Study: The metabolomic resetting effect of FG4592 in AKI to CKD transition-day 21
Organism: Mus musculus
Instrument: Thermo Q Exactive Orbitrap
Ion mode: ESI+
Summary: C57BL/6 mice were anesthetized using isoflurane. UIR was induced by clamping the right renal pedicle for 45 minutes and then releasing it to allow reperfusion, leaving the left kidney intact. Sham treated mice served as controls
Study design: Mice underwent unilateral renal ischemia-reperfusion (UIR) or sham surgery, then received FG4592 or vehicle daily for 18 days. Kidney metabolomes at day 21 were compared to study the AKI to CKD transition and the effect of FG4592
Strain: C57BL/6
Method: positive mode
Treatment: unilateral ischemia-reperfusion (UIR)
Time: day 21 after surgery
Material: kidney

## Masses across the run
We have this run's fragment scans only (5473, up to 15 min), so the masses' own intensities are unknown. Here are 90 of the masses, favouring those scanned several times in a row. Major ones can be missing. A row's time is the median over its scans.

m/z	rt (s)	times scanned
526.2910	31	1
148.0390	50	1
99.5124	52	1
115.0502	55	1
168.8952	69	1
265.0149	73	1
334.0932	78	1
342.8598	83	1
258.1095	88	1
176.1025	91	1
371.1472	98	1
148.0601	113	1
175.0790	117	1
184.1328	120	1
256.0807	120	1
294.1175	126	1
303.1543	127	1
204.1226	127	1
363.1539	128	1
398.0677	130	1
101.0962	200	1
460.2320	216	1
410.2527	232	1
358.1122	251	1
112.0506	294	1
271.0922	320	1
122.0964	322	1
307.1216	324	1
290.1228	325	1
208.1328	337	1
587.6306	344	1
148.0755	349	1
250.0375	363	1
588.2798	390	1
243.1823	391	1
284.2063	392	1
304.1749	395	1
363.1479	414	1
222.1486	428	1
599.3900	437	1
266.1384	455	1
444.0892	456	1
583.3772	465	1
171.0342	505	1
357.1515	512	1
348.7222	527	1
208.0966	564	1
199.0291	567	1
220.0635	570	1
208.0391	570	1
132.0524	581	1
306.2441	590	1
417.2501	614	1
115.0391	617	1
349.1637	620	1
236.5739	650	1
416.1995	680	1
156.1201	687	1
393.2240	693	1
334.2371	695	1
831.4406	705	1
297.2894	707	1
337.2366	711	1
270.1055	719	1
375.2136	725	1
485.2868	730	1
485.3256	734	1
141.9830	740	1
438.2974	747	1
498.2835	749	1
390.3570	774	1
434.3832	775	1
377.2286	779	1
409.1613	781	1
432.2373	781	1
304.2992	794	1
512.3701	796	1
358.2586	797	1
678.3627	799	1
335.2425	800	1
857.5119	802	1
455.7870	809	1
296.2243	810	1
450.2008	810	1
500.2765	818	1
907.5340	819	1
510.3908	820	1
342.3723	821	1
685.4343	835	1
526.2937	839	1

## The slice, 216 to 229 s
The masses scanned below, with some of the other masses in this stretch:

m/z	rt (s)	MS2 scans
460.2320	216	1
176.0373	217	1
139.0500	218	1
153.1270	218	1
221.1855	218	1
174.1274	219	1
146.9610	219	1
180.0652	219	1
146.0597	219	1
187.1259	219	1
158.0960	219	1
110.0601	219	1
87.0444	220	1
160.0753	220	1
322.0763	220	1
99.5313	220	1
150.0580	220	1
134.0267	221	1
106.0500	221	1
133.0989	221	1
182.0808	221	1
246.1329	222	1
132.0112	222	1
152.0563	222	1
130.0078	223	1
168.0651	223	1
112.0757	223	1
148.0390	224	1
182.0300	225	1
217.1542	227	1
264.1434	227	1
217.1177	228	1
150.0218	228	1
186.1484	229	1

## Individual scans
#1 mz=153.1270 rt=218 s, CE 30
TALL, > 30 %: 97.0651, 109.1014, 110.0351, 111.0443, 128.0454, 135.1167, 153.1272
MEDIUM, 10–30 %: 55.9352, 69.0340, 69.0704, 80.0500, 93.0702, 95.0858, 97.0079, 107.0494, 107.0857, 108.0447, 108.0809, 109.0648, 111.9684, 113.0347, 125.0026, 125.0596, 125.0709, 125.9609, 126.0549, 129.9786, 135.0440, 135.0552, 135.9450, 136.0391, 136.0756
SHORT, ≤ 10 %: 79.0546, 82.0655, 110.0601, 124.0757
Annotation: The ion is C10H17O+. The spectrum may be mixed.

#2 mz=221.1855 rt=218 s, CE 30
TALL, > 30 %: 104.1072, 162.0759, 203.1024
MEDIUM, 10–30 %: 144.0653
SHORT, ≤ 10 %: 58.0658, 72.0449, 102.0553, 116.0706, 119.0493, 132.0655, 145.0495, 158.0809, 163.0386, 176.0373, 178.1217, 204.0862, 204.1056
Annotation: Small ions: 104.1072 C5H14NO+, 58.0658 C3H8N+. Often a marker: 104.1072 (choline); isomers are possible. The spectrum may be mixed.

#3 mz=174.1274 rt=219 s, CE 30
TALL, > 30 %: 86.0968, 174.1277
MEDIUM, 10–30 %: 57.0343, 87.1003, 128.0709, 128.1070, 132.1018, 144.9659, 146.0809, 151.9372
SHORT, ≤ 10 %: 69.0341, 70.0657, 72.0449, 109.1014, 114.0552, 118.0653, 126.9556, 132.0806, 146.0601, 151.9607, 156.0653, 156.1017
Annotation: Best ion formula, uncertain: C12H16N+. The spectrum may be mixed.

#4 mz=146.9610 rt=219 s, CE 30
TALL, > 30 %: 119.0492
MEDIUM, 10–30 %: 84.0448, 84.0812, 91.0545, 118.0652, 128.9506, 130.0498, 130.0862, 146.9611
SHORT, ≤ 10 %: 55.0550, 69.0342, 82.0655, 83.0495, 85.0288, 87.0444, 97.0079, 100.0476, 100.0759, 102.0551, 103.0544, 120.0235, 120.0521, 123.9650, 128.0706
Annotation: No annotation. The spectrum may be mixed.

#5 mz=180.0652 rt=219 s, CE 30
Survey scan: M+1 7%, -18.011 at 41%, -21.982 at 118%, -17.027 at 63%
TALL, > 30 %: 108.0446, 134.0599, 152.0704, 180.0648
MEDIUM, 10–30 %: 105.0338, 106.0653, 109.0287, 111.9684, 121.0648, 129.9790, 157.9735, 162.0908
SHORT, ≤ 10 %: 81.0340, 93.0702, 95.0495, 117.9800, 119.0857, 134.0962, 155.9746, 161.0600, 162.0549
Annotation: C9H10NO3+; most likely C9H9NO3 as [M+H]+. No structure assigned.
Peak assignments:
180.0648 precursor
162.0549 C9H8NO2+ (H2O lost)
152.0704 C8H10NO2+ (CO lost)
134.0599 C8H8NO+ (CH2O2 lost)
121.0648 C8H9O+ (CHNO2 lost)
109.0287 C6H5O2+ (C3H5NO lost)
108.0446 C6H6NO+ (C3H4O2 lost)
106.0653 C7H8N+ (C2H2O3 lost)
105.0338 C7H5O+ (C2H5NO2 lost)
95.0495 C6H7O+ (C3H3NO2 lost)
93.0702 C7H9+ (C2HNO3 lost)
81.0340 C5H5O+ (C4H5NO2 lost)
Candidates for C9H9NO3 [M+H]+, with the chance of each:
Hippuric acid, O=C(O)CNC(=O)c1ccccc1, p=0.11
CC1C(=O)OCc2ccc(C=O)n21, p=0.10
N-(3,4-dihydroxyphenyl)prop-2-enamide, C=CC(=O)Nc1ccc(O)c(O)c1, p=0.04
something else, p=0.75

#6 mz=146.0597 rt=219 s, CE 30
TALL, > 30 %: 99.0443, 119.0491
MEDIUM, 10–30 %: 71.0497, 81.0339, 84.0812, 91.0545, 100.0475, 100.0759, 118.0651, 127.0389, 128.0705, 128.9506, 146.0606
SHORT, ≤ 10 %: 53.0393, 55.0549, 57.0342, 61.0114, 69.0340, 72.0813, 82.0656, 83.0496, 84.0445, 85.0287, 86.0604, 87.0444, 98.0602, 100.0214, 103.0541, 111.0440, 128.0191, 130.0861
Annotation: Best ion formula, uncertain: C9H8NO+. The spectrum may be mixed.

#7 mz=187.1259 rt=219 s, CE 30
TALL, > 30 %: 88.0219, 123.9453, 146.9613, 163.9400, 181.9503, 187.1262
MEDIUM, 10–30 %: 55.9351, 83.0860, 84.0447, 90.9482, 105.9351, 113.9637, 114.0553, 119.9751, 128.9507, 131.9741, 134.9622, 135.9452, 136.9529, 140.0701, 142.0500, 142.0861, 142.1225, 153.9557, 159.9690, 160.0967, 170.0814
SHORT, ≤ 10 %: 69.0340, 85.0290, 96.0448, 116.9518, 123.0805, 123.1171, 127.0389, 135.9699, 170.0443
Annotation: Best ion formula, uncertain: C9H19N2S+. This spectrum alone may not be enough to confirm it. Some main peaks are unassigned, so the spectrum may be mixed. The spectrum may be mixed.

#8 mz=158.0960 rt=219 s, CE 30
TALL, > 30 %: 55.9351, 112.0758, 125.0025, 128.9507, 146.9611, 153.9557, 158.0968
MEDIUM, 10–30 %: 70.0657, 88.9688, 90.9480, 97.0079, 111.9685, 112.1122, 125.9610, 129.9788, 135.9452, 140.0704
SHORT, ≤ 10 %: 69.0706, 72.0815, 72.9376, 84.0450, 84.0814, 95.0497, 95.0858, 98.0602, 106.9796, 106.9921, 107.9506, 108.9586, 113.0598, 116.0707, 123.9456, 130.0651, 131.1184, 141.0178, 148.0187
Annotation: Small ions: 130.0651 C9H8N+, 95.0858 C7H11+, 70.0657 C4H8N+. Often a marker: 70.0657 (proline immonium); isomers are possible. The spectrum may be mixed.

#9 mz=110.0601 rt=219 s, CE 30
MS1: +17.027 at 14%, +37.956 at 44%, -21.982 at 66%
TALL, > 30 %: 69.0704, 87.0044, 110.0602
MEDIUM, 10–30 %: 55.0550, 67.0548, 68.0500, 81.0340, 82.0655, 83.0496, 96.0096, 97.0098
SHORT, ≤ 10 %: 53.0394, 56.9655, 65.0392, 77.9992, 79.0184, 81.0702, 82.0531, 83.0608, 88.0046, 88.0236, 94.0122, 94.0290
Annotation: The ion is C6H8NO+. May be an in-source fragment.

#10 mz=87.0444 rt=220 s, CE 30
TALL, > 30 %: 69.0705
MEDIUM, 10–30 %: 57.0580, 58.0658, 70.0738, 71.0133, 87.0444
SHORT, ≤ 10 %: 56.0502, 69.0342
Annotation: Small ions: 71.0133 C3H3O2+. The spectrum may be mixed.

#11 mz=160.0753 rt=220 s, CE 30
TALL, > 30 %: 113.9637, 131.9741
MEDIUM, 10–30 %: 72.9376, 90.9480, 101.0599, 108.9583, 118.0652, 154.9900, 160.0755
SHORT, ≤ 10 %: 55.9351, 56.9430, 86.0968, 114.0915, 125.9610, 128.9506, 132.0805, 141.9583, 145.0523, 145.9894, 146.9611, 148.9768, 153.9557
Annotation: Best ion formula, uncertain: C10H10NO+. This spectrum alone may not be enough to confirm it. Some main peaks are unassigned, so the spectrum may be mixed. The spectrum may be mixed.

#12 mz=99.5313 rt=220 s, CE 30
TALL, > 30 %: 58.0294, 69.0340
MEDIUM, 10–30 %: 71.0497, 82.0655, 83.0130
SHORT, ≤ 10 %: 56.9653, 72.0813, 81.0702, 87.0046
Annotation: Unassigned. The spectrum may be mixed.

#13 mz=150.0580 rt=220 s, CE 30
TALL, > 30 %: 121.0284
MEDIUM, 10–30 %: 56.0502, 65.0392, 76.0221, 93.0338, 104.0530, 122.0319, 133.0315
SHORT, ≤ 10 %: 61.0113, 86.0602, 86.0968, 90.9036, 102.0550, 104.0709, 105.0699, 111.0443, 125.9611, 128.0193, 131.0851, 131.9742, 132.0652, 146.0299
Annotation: Small ions: 104.0709 C4H10NO2+, 102.0550 C4H8NO2+, 86.0968 C5H12N+. The spectrum may be mixed.

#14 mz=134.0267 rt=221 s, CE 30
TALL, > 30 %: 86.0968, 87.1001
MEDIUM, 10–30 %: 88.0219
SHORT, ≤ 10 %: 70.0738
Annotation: The ion is C4H8NO2S+. Some main peaks are unassigned, so the spectrum may be mixed. The spectrum may be mixed.

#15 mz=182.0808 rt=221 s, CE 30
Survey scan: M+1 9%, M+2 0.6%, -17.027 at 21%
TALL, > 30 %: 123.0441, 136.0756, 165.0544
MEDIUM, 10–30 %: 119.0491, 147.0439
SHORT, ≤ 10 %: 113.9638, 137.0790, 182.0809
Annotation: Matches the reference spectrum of Tyrosine. Formula C9H11NO3, ion [M+H]+, structure NC(Cc1ccc(O)cc1)C(=O)O. (Carboxylic acids and derivatives).
Peak assignments:
182.0809 precursor
165.0544 C9H9O3+ (NH3 lost)
147.0439 C9H7O2+ (H2O + NH3 lost)
136.0756 C8H10NO+ (CH2O2 lost)
123.0441 C7H7O2+ (C2H5NO lost)
119.0491 C8H7O+ (CH5NO2 lost)

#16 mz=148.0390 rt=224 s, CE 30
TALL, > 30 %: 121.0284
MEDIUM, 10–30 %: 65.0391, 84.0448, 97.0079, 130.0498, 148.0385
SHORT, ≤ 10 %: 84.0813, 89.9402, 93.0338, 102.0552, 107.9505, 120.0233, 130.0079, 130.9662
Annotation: The ion is C8H6NO2+.
Peak assignments:
148.0385 precursor
121.0284 C7H5O2+ (HCN lost)
93.0338 C6H5O+ (C2HNO lost)
65.0391 C5H5+ (C3HNO2 lost)

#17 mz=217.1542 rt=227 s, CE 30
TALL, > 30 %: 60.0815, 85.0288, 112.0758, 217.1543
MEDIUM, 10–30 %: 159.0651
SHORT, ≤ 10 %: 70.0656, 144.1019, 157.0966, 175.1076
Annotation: The ion is C10H21N2O3+.
Peak assignments:
217.1543 precursor
175.1076 C7H15N2O3+ (C3H6 lost)
157.0966 C7H13N2O2+ (C3H8O lost)
144.1019 C7H14NO2+ (C3H7NO lost)
112.0758 C6H10NO+
85.0288 C4H5O2+
70.0656 C4H8N+
60.0815 C3H10N+

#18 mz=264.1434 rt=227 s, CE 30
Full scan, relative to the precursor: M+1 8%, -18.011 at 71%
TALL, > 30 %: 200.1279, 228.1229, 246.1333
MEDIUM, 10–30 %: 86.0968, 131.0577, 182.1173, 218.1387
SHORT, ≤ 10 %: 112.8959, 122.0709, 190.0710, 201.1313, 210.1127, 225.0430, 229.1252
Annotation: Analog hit: a known compound | CC(C)CC(NC(C=O)C(O)C(O)C(O)CO)C(=O)O | [M+H]+ | delta -30.0106 | -CH2O. Likely C11H21NO6, observed as [M+H]+. The scaffold is a hypothesis.
Peak assignments:
246.1333 C11H20NO5+ (H2O lost)
228.1229 C11H18NO4+ (2 H2O lost)
218.1387 C10H20NO4+ (CH2O2 lost)
210.1127 C11H16NO3+ (3 H2O lost)
200.1279 C10H18NO3+ (CH2O2 + H2O lost)
190.0710 C7H12NO5+ (C4H10O lost)
182.1173 C10H16NO2+
86.0968 C5H12N+

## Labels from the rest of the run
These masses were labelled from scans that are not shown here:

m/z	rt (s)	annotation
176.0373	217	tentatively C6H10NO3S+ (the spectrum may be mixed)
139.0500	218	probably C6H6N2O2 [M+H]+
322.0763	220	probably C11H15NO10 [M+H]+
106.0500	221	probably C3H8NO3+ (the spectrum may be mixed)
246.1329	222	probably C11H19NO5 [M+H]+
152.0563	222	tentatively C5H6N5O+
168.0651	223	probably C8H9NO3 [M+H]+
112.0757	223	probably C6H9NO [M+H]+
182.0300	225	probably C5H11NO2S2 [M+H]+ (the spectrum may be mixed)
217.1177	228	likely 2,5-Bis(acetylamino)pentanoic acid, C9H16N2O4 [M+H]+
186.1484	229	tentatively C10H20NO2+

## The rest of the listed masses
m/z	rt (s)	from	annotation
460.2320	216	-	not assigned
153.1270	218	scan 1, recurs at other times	probably C10H17O+ (the spectrum may be mixed) (perhaps background, or a peak's tail)
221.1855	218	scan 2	not assigned
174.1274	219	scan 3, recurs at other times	tentatively C12H16N+ (the spectrum may be mixed) (perhaps background, or a peak's tail)
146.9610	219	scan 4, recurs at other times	not assigned (perhaps background, or a peak's tail)
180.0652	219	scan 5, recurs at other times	probably C9H9NO3 [M+H]+ (perhaps background, or a peak's tail)
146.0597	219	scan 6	tentatively C9H8NO+ (the spectrum may be mixed)
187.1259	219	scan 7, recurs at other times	tentatively C9H19N2S+ (the spectrum may be mixed) (perhaps background, or a peak's tail)
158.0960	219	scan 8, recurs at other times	not assigned (perhaps background, or a peak's tail)
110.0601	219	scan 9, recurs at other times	probably C6H8NO+ (perhaps background, or a peak's tail)
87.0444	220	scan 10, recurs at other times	not assigned (perhaps background, or a peak's tail)
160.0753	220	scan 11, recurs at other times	tentatively C10H10NO+ (the spectrum may be mixed) (perhaps background, or a peak's tail)
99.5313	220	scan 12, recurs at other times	not assigned (perhaps background, or a peak's tail)
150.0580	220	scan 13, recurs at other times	not assigned (perhaps background, or a peak's tail)
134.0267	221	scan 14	probably C4H8NO2S+ (the spectrum may be mixed)
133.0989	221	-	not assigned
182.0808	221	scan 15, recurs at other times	putatively Tyrosine, C9H11NO3 [M+H]+ (perhaps background, or a peak's tail)
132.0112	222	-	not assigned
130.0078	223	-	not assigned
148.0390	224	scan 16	C8H6NO2+
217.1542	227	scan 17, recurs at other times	C10H21N2O3+ (perhaps background, or a peak's tail)
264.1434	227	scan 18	probably C11H21NO6 [M+H]+
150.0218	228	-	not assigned